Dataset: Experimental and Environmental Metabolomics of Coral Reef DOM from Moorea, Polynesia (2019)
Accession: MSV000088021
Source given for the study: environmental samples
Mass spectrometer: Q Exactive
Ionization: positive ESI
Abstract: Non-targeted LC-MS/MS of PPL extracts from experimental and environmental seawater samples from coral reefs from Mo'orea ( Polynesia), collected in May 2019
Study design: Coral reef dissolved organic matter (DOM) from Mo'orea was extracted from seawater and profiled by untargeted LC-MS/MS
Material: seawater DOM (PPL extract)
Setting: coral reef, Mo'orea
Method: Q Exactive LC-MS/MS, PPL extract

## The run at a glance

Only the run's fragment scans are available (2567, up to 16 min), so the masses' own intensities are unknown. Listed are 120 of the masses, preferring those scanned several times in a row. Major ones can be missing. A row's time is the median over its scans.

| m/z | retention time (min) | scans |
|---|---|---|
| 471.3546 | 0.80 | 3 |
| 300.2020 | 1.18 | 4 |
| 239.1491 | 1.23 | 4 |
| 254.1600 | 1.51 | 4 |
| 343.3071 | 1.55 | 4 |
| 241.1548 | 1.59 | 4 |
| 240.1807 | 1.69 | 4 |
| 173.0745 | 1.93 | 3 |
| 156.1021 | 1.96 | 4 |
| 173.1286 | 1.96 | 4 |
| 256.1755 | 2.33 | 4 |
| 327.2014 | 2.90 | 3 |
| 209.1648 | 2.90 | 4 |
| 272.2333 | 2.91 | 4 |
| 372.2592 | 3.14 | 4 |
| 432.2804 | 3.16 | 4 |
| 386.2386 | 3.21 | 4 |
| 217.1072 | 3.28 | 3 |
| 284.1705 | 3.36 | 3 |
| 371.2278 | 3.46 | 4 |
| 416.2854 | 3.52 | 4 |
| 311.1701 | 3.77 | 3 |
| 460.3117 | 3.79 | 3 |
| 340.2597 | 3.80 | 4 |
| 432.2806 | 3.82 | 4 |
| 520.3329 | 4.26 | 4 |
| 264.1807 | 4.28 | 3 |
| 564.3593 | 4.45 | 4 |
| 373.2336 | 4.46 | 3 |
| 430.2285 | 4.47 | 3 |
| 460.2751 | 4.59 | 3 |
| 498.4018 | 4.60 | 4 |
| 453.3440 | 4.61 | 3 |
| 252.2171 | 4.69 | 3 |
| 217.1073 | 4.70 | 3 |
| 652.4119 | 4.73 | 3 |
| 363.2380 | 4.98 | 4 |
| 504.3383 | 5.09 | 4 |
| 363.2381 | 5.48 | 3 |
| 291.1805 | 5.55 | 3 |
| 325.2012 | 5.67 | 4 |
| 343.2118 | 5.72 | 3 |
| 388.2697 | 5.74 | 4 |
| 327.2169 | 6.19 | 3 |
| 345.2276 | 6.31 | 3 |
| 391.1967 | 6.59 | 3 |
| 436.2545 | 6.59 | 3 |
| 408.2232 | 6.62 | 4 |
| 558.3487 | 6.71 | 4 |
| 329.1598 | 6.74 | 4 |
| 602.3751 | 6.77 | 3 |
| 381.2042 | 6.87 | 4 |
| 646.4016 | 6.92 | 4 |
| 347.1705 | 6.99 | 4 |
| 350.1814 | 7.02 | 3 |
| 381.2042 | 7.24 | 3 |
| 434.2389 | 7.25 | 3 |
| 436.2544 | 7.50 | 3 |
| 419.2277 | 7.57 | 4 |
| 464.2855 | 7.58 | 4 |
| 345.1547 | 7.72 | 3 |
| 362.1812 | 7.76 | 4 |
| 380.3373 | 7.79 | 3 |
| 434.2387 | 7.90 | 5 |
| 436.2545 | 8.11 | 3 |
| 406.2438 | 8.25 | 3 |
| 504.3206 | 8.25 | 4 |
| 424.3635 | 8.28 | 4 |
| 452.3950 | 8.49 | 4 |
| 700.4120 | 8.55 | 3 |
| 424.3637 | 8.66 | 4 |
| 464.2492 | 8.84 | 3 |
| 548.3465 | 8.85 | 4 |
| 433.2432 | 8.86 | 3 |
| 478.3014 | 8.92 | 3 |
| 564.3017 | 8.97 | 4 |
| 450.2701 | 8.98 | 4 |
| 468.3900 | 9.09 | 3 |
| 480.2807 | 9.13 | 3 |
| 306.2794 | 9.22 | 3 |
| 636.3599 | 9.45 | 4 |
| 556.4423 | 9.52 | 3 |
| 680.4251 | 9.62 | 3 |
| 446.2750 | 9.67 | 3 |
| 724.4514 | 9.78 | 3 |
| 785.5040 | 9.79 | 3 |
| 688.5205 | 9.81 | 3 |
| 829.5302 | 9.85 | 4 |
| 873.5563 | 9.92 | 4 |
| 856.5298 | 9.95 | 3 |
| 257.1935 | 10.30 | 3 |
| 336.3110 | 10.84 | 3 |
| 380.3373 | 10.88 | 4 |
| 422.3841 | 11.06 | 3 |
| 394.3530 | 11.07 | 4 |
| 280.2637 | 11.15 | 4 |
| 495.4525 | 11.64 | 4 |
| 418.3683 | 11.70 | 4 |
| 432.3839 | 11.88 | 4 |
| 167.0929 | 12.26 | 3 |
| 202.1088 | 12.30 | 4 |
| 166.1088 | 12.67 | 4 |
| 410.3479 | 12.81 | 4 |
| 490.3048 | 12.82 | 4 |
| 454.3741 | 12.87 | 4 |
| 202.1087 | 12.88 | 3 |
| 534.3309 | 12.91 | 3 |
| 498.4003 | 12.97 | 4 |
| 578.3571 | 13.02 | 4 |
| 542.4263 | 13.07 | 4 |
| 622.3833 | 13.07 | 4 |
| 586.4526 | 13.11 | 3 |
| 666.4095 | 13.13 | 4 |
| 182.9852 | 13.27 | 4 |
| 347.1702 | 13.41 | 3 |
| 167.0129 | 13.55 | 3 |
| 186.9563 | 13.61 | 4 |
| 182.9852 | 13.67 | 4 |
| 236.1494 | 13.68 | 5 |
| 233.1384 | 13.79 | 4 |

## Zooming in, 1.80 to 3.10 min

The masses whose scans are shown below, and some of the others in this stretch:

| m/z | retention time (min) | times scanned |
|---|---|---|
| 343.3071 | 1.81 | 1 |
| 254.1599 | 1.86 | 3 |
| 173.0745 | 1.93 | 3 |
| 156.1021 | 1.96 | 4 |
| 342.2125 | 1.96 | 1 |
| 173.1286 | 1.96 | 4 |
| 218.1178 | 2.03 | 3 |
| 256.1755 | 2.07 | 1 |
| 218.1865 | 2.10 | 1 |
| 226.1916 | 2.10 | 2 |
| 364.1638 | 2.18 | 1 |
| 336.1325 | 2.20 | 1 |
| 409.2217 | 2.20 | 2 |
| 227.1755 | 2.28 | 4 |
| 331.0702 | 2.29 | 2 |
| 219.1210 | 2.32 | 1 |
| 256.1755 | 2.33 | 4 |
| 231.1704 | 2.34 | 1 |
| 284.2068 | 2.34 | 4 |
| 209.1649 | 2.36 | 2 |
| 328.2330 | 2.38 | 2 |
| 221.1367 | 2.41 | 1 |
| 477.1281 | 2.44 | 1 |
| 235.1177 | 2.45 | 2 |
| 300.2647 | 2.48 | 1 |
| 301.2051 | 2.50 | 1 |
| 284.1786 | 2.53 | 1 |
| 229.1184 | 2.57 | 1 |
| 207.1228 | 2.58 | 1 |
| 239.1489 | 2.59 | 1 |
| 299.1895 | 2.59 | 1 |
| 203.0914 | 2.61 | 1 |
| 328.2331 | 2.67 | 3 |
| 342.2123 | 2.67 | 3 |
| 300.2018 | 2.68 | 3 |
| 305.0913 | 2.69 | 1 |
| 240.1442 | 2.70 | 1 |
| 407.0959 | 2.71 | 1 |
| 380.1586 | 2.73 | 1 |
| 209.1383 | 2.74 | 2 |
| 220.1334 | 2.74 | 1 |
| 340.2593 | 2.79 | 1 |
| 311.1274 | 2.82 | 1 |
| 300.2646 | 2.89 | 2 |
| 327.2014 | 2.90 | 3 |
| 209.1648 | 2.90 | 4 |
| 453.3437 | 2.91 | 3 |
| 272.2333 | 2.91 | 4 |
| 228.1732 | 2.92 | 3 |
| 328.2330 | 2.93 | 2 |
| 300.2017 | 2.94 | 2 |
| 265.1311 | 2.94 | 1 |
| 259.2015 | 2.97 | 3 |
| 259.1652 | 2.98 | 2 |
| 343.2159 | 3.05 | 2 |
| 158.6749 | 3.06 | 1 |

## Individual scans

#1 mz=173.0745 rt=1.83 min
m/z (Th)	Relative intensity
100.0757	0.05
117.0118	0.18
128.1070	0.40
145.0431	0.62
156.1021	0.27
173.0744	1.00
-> Tentative composition C7H13N2OS+.
Assigned peaks:
  173.0744 C7H13N2OS+ (precursor)
  145.0431 C5H9N2OS+ loss of C2H4
  117.0118 C3H5N2OS+ loss of C4H8
  100.0757 C5H10NO+ loss of C2H3NS
Candidates for C7H12N2OS [M+H]+, with the chance of each:
  3-ethyl-2-ethylimino-1,3-thiazolidin-4-one, CCN=C1SCC(=O)N1CC, p=16%
  none of these, p=84%

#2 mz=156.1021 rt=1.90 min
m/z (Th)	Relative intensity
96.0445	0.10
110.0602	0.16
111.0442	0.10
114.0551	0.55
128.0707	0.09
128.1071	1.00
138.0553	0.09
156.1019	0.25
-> Composition C8H14NO2+; not identified further.
Assigned peaks:
  156.1019 C8H14NO2+ (precursor)
  128.1071 C7H14NO+ loss of CO
  128.0707 C6H10NO2+ loss of C2H4
  114.0551 C5H8NO2+ loss of C3H6
  111.0442 C6H7O2+ loss of C2H7N
  110.0602 C6H8NO+ loss of C2H6O
  96.0445 C5H6NO+ loss of C3H8O

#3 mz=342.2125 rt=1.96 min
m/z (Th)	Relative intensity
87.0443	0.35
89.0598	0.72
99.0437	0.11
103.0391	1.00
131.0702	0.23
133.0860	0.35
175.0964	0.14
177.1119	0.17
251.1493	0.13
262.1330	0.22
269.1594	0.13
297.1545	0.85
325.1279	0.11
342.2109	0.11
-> Tentatively CCOC(=O)COCCOCCOCCOCCOCCO or a related isomer (C14H28O8, [M+NH4]+).
Assigned peaks:
  342.2109 C14H32NO8+ (precursor)
  297.1545 C12H25O8+ loss of C2H7N
  269.1594 C11H25O7+ loss of C3H7NO
  251.1493 C11H23O6+ loss of C3H9NO2
  177.1119 C8H17O4+ loss of C6H15NO4
  175.0964 C8H15O4+
  131.0702 C6H11O3+
  103.0391 C4H7O3+
  99.0437 C5H7O2+
  89.0598 C4H9O2+
  87.0443 C4H7O2+
Candidates for C14H28O8 [M+NH4]+, with the chance of each:
  CCOC(=O)COCCOCCOCCOCCOCCO, p=42%
  none of these, p=58%

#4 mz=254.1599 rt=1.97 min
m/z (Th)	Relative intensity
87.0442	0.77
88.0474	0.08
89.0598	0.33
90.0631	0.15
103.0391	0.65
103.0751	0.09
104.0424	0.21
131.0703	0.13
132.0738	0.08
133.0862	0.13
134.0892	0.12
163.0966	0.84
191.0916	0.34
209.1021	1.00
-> C10H24NO6+; most likely C10H20O6 as [M+NH4]+. No structure assigned.
Assigned peaks:
  209.1021 C8H17O6+ loss of C2H7N
  191.0916 C8H15O5+
  163.0966 C7H15O4+ loss of C3H9NO2
  131.0703 C6H11O3+
  103.0751 C5H11O2+ loss of C5H13NO4
  103.0391 C4H7O3+
  89.0598 C4H9O2+ loss of C6H15NO4
  87.0442 C4H7O2+

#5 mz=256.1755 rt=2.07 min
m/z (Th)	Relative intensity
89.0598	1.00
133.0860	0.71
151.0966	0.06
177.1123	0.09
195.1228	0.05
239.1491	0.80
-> pentaethylene glycol, OCCOCCOCCOCCOCCO; C10H22O6, [M+NH4]+. No standard was run.
Assigned peaks:
  239.1491 C10H23O6+ loss of NH3
  195.1228 C8H19O5+ (*OCCOCCOCCOCCO)
  177.1123 C8H17O4+ (*CCOCCOCCOCCO)
  151.0966 C6H15O4+ (*OCCOCCOCCO)
  89.0598 C4H9O2+ (*CCOCCO)
Candidates for C10H22O6 [M+NH4]+, with the chance of each:
  pentaethylene glycol, OCCOCCOCCOCCOCCO, p=91%
  none of these, p=9%

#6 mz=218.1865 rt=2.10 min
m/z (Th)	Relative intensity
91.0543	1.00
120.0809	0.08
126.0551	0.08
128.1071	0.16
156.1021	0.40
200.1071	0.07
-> By mass alone: 128.1071 C7H14NO+. Ranked ion formulas (unconfirmed): C10H24N3O2+ 0.17.

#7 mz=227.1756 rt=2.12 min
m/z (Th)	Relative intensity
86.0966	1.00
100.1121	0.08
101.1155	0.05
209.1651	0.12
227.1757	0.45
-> Composition C12H23N2O2+; not identified further.
Assigned peaks:
  227.1757 C12H23N2O2+ (precursor)
  209.1651 C12H21N2O+ loss of H2O
  100.1121 C6H14N+ loss of C6H9NO2
  86.0966 C5H12N+ loss of C7H11NO2

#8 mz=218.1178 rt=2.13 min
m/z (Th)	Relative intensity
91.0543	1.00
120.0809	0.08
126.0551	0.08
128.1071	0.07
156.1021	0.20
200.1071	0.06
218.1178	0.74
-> Composition C13H16NO2+; not identified further.
Assigned peaks:
  218.1178 C13H16NO2+ (precursor)
  200.1071 C13H14NO+ loss of H2O
  126.0551 C6H8NO2+ loss of C7H8
  120.0809 C8H10N+ loss of C5H6O2
  91.0543 C7H7+ loss of C6H9NO2

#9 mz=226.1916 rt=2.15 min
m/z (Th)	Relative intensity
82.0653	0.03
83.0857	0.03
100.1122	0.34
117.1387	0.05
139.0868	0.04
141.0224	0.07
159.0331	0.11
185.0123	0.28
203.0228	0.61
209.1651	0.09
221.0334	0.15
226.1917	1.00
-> Composition C12H24N3O+; not identified further. A better scan would help confirm this.

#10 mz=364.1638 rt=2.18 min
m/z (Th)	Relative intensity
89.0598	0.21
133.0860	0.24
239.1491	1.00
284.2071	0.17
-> Losses from the precursor: SO3 to 284.2071. By mass alone: 89.0598 C4H9O2+. Commonly read as 89.0598 (polyethylene glycol unit), though other structures fit.

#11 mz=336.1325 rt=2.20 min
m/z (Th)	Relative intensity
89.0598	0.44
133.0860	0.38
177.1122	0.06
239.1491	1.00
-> [M+NH4]+ of C10H22O9S; best candidate, uncertain: O=S(=O)(O)OCCOCCOCCOCCOCCO.
Assigned peaks:
  239.1491 C10H23O6+ loss of H3NO3S
  177.1122 C8H17O4+
  89.0598 C4H9O2+
Candidates for C10H22O9S [M+NH4]+, with the chance of each:
  O=S(=O)(O)OCCOCCOCCOCCOCCO, p=69%
  none of these, p=31%

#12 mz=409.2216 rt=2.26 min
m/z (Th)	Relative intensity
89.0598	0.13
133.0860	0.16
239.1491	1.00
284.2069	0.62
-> By mass alone: 89.0598 C4H9O2+.

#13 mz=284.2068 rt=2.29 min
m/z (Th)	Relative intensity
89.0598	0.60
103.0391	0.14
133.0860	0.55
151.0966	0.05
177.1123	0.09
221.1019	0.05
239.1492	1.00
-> [M+NH4]+ of C12H26O6; best candidate, uncertain: 3,6,9,12,15-Pentaoxaheptadecan-1-ol, CCOCCOCCOCCOCCOCCO.
Assigned peaks:
  239.1492 C10H23O6+ loss of C2H7N
  151.0966 C6H15O4+ loss of C6H15NO2
  103.0391 C4H7O3+
  89.0598 C4H9O2+
Candidates for C12H26O6 [M+NH4]+, with the chance of each:
  3,6,9,12,15-Pentaoxaheptadecan-1-ol, CCOCCOCCOCCOCCOCCO, p=54%
  none of these, p=46%

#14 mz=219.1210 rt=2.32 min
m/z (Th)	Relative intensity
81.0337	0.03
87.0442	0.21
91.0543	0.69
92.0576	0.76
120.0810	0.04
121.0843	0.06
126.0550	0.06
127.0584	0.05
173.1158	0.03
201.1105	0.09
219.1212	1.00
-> Tentative composition C13H16NO2+. What was isolated is the M+1 isotope of that ion.

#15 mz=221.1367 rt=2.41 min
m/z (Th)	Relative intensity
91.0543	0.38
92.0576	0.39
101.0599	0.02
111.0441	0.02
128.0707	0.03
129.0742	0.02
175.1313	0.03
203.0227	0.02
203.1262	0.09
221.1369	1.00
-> Composition C13H18NO2+; not identified further. What was isolated is the M+1 isotope of that ion.

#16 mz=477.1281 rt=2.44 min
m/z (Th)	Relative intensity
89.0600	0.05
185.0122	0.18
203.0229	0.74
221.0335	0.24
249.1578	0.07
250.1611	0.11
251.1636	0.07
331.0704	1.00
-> Reads as metal adduct ion.

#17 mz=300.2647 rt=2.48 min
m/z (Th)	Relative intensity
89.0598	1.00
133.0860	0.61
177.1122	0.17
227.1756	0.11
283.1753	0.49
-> By mass alone: 89.0598 C4H9O2+. Commonly read as 89.0598 (polyethylene glycol unit), though other structures fit.

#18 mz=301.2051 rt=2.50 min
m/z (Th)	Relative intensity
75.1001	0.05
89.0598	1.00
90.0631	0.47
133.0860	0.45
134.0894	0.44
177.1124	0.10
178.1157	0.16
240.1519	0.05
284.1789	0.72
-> Tentative composition C12H30NO7+. What was isolated is the M+1 isotope of that ion.

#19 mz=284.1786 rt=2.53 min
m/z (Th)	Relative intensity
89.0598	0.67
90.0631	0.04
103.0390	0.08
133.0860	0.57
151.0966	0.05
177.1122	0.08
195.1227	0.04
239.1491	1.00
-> Likely Hexaethylene glycol, OCCOCCOCCOCCOCCOCCO (C12H26O7, [M+H]+). What was isolated is the M+1 isotope of that ion.

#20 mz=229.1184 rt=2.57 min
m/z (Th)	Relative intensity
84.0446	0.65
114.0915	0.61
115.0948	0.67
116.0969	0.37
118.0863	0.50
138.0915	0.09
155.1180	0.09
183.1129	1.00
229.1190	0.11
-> Tentatively Pyroglutamylvaline, CC(C)C(NC(=O)C1CCC(=O)N1)C(=O)O or a related isomer (C10H16N2O4, [M+H]+).
Assigned peaks:
  229.1190 C10H17N2O4+ (precursor)
  183.1129 C9H15N2O2+ loss of CH2O2
  155.1180 C8H15N2O+ loss of C2H2O3
  138.0915 C8H12NO+ loss of C2H5NO3
  118.0863 C5H12NO2+ loss of C5H5NO2
  114.0915 C6H12NO+ loss of C4H5NO3
  84.0446 C4H6NO+ loss of C6H11NO3

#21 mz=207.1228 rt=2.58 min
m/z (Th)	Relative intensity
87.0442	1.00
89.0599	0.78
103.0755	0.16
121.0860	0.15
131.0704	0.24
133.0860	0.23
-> [M+H]+ of C9H18O5; best candidate, uncertain: methyl 3-[2-(2-methoxyethoxy)ethoxy]propanoate, COCCOCCOCCC(=O)OC.
Assigned peaks:
  131.0704 C6H11O3+ loss of C3H8O2
  121.0860 C5H13O3+ loss of C4H6O2
  103.0755 C5H11O2+ loss of C4H8O3
  89.0599 C4H9O2+ loss of C5H10O3
  87.0442 C4H7O2+ loss of C5H12O3
Candidates for C9H18O5 [M+H]+, with the chance of each:
  methyl 3-[2-(2-methoxyethoxy)ethoxy]propanoate, COCCOCCOCCC(=O)OC, p=61%
  none of these, p=39%

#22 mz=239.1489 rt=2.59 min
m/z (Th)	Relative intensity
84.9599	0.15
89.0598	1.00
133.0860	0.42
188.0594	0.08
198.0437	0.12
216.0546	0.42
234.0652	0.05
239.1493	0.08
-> [M+H]+ of C10H22O6; best candidate, uncertain: pentaethylene glycol, OCCOCCOCCOCCOCCO. Class: Organooxygen compounds.
Assigned peaks:
  239.1493 C10H23O6+ (precursor)
  89.0598 C4H9O2+ loss of C6H14O4
Candidates for C10H22O6 [M+H]+, with the chance of each:
  pentaethylene glycol, OCCOCCOCCOCCOCCO, p=65%
  none of these, p=35%

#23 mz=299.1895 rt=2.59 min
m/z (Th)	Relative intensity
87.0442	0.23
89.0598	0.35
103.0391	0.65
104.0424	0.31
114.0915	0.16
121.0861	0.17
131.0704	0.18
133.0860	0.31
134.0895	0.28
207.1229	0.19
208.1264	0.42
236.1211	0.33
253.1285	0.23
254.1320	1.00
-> Tentative composition C12H28NO7+. What was isolated is the M+1 isotope of that ion.

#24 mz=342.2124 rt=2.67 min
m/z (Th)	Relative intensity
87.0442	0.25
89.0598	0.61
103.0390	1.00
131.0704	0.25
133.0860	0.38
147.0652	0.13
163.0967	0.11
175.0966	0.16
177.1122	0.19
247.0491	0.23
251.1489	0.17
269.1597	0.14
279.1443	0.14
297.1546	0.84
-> Tentatively CCOC(=O)COCCOCCOCCOCCOCCO or a related isomer (C14H28O8, [M+NH4]+).
Assigned peaks:
  297.1546 C12H25O8+ loss of C2H7N
  279.1443 C12H23O7+
  269.1597 C11H25O7+ loss of C3H7NO
  251.1489 C11H23O6+ loss of C3H9NO2
  177.1122 C8H17O4+ loss of C6H15NO4
  175.0966 C8H15O4+
  163.0967 C7H15O4+ loss of C7H17NO4
  147.0652 C6H11O4+
  131.0704 C6H11O3+
  103.0390 C4H7O3+
  89.0598 C4H9O2+
  87.0442 C4H7O2+
Candidates for C14H28O8 [M+NH4]+, with the chance of each:
  CCOC(=O)COCCOCCOCCOCCOCCO, p=42%
  none of these, p=58%

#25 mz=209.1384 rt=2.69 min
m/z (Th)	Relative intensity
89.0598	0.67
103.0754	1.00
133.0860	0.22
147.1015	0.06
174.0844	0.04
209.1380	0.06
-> Likely COCCOCCOCCOCCO (C9H20O5, [M+H]+).
Assigned peaks:
  209.1380 C9H21O5+ (precursor)
  147.1015 C7H15O3+ (*CCOCCOCCOC)
  103.0754 C5H11O2+ (*CCOCCOC)
  89.0598 C4H9O2+ loss of C5H12O3
Candidates for C9H20O5 [M+H]+, with the chance of each:
  COCCOCCOCCOCCO, p=82%
  none of these, p=18%

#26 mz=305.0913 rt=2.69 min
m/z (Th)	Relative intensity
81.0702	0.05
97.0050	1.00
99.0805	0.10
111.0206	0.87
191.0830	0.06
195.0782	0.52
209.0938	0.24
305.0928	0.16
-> Tentative composition C9H23O7P2+.
Assigned peaks:
  305.0928 C9H23O7P2+ (precursor)
  209.0938 C8H18O4P+ loss of CH5O3P
  195.0782 C7H16O4P+ loss of C2H7O3P
  191.0830 C8H16O3P+
  111.0206 C2H8O3P+ loss of C7H15O4P
  99.0805 C6H11O+
  97.0050 CH6O3P+
  81.0702 C6H9+

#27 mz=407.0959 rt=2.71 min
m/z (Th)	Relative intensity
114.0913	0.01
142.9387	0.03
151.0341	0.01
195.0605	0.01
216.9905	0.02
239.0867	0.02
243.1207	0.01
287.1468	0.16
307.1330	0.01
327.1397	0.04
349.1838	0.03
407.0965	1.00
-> Tentative composition C17H20NaO10+. This ion alone may not settle the call.

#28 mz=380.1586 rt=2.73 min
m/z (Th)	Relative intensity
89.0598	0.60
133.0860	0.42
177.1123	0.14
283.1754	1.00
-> [M+NH4]+ of C12H26O10S; best candidate, uncertain: O=S(=O)(O)OCCOCCOCCOCCOCCOCCO.
Assigned peaks:
  283.1754 C12H27O7+ loss of H3NO3S
  177.1123 C8H17O4+
  89.0598 C4H9O2+
Candidates for C12H26O10S [M+NH4]+, with the chance of each:
  O=S(=O)(O)OCCOCCOCCOCCOCCOCCO, p=51%
  none of these, p=49%

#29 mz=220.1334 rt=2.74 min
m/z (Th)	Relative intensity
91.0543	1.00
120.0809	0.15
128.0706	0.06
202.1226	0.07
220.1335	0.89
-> Tentatively 1-benzylpiperidine-3-carboxylic acid, O=C(O)C1CCCN(Cc2ccccc2)C1 or a related isomer (C13H17NO2, [M+H]+).
Assigned peaks:
  220.1335 C13H18NO2+ (precursor)
  202.1226 C13H16NO+ loss of H2O
  128.0706 C6H10NO2+ loss of C7H8
  120.0809 C8H10N+ loss of C5H8O2
  91.0543 C7H7+ loss of C6H11NO2
Candidates for C13H17NO2 [M+H]+, with the chance of each:
  1-benzylpiperidine-3-carboxylic acid, O=C(O)C1CCCN(Cc2ccccc2)C1, p=35%
  none of these, p=65%

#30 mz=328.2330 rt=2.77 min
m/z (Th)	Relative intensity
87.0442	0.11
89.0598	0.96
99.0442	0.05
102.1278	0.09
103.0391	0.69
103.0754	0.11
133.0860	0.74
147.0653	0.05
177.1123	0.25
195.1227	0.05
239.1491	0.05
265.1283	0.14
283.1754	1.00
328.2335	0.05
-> C14H34NO7+; most likely C14H30O7 as [M+NH4]+. No structure assigned.
Assigned peaks:
  328.2335 C14H34NO7+ (precursor)
  283.1754 C12H27O7+ loss of C2H7N
  239.1491 C10H23O6+ loss of C4H11NO
  195.1227 C8H19O5+ loss of C6H15NO2
  177.1123 C8H17O4+
  147.0653 C6H11O4+
  103.0754 C5H11O2+
  103.0391 C4H7O3+
  99.0442 C5H7O2+
  89.0598 C4H9O2+
  87.0442 C4H7O2+
Candidates for C14H30O7 [M+NH4]+, with the chance of each:
  CCOCCOCCOCCOCCOCCOCCO, p=38%
  CCC(O)COCCOCCOCCOCCOCCO, p=4%
  none of these, p=58%

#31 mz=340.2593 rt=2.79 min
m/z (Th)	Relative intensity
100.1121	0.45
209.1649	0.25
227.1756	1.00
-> Tentative composition C18H34N3O3+.
Assigned peaks:
  227.1756 C12H23N2O2+ loss of C6H11NO
  209.1649 C12H21N2O+ loss of C6H13NO2
  100.1121 C6H14N+
Candidates for C18H33N3O3 [M+H]+, with the chance of each:
  O=C1CCCCCNC(=O)CCCCC(=O)NCCCCCCN1 (in silico), p=11%
  O=C1CCCCCNC(=O)CCCCCNC(=O)CCCCCN1, p=9%
  none of these, p=80%

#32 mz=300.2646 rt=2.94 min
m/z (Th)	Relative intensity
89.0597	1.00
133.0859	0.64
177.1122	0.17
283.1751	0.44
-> By mass alone: 89.0597 C4H9O2+. Commonly read as 89.0597 (polyethylene glycol unit), though other structures fit.

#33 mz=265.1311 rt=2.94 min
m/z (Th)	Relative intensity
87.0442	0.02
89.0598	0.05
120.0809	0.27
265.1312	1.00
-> By mass alone: 120.0809 C8H10N+, 89.0598 C4H9O2+, 87.0442 C4H7O2+. Commonly read as 120.0809 (phenylalanine immonium), 89.0598 (polyethylene glycol unit), though other structures fit. Ranked ion formulas (unconfirmed): C10H22N2O4P+ 0.54. Top candidate: [M+H]+ of C10H21N2O4P.

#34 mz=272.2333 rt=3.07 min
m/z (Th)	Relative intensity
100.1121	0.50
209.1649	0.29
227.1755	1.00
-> Tentative composition C14H30N3O2+. A better scan would help confirm this.
Assigned peaks:
  227.1755 C12H23N2O2+ loss of C2H7N
  209.1649 C12H21N2O+
  100.1121 C6H14N+ loss of C8H16N2O2

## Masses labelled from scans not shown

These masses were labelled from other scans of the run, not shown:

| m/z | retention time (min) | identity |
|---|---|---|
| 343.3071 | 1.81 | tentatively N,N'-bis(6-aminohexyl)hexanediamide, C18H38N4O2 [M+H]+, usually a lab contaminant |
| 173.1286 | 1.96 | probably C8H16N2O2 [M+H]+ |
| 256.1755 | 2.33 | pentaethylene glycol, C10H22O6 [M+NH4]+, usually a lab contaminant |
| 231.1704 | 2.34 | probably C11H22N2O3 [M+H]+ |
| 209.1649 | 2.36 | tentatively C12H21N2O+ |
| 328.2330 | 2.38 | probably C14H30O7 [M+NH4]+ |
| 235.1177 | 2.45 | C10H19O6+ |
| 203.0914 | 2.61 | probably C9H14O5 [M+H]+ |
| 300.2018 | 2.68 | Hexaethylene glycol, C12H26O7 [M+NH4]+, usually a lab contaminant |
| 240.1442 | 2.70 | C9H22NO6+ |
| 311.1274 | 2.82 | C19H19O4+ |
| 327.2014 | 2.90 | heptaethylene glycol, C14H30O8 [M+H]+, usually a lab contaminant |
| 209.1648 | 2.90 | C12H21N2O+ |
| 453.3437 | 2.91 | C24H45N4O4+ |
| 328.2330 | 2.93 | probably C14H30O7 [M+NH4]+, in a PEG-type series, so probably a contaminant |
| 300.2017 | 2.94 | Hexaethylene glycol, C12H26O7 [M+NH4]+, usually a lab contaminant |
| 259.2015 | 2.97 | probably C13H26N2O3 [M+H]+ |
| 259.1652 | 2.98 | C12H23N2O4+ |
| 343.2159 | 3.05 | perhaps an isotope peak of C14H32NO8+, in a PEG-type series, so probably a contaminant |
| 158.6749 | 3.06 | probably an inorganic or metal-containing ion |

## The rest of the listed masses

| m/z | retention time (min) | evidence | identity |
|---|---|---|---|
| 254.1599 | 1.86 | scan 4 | probably C10H20O6 [M+NH4]+ |
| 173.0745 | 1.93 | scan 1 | tentatively C7H13N2OS+ |
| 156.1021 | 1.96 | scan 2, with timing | probably [M+H-NH3]+ of the molecule that gives 173.1286 (C8H16N2O2) |
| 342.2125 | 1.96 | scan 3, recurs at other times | tentatively CCOC(=O)COCCOCCOCCOCCOCCO or an isomer, C14H28O8 [M+NH4]+, usually a lab contaminant (perhaps background, or a peak's tail) |
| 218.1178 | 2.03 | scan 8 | C13H16NO2+ |
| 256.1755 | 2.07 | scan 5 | pentaethylene glycol, C10H22O6 [M+NH4]+, usually a lab contaminant |
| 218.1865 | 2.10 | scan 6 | unknown |
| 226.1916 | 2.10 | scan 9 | probably C12H24N3O+ |
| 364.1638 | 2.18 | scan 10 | unknown |
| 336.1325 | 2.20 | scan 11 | tentatively O=S(=O)(O)OCCOCCOCCOCCOCCO, C10H22O9S [M+NH4]+, usually a lab contaminant |
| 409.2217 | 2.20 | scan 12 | unknown |
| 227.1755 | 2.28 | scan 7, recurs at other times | C12H23N2O2+ (perhaps background, or a peak's tail) |
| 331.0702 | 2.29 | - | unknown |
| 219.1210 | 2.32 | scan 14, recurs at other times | perhaps an isotope peak of C13H16NO2+ (perhaps background, or a peak's tail) |
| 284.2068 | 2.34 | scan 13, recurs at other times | tentatively 3,6,9,12,15-Pentaoxaheptadecan-1-ol, C12H26O6 [M+NH4]+, usually a lab contaminant (perhaps background, or a peak's tail) |
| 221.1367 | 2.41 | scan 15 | perhaps an isotope peak of C13H18NO2+ |
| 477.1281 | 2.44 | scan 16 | probably a metal adduct ion |
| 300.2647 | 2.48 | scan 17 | unknown |
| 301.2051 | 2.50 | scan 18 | perhaps an isotope peak of C12H30NO7+ |
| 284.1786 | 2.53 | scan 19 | perhaps an isotope peak of C12H27O7+ |
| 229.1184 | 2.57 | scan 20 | tentatively Pyroglutamylvaline or an isomer, C10H16N2O4 [M+H]+ |
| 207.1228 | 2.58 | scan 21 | tentatively methyl 3-[2-(2-methoxyethoxy)ethoxy]propanoate, C9H18O5 [M+H]+, usually a lab contaminant |
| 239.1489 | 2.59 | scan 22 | tentatively pentaethylene glycol, C10H22O6 [M+H]+, usually a lab contaminant |
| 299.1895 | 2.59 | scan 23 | perhaps an isotope peak of C12H28NO7+, in a PEG-type series, so probably a contaminant |
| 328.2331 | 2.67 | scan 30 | probably C14H30O7 [M+NH4]+, in a PEG-type series, so probably a contaminant |
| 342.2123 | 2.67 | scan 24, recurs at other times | tentatively CCOC(=O)COCCOCCOCCOCCOCCO or an isomer, C14H28O8 [M+NH4]+, usually a lab contaminant (perhaps background, or a peak's tail) |
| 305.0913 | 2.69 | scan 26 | tentatively C9H23O7P2+ |
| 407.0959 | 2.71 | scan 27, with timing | tentatively C17H20NaO10+, though it may just be [M+2Na-H]+ of the molecule that gives 380.1586 (tentatively O=S(=O)(O)OCCOCCOCCOCCOCCOCCO), usually a lab contaminant |
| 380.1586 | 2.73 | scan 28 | tentatively O=S(=O)(O)OCCOCCOCCOCCOCCOCCO, C12H26O10S [M+NH4]+, usually a lab contaminant |
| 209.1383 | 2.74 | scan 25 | likely COCCOCCOCCOCCO, C9H20O5 [M+H]+, usually a lab contaminant |
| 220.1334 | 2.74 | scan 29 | tentatively 1-benzylpiperidine-3-carboxylic acid or an isomer, C13H17NO2 [M+H]+ |
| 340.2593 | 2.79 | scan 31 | tentatively C18H34N3O3+ |
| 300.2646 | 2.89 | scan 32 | unknown |
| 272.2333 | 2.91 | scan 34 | tentatively C14H30N3O2+ |
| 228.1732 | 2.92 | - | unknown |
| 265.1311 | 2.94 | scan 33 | unknown |

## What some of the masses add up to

- At 1.96 min, 2 masses probably come from one molecule, C8H16N2O2: 173.1286 [M+H]+ and 156.1021 [M+H-NH3]+.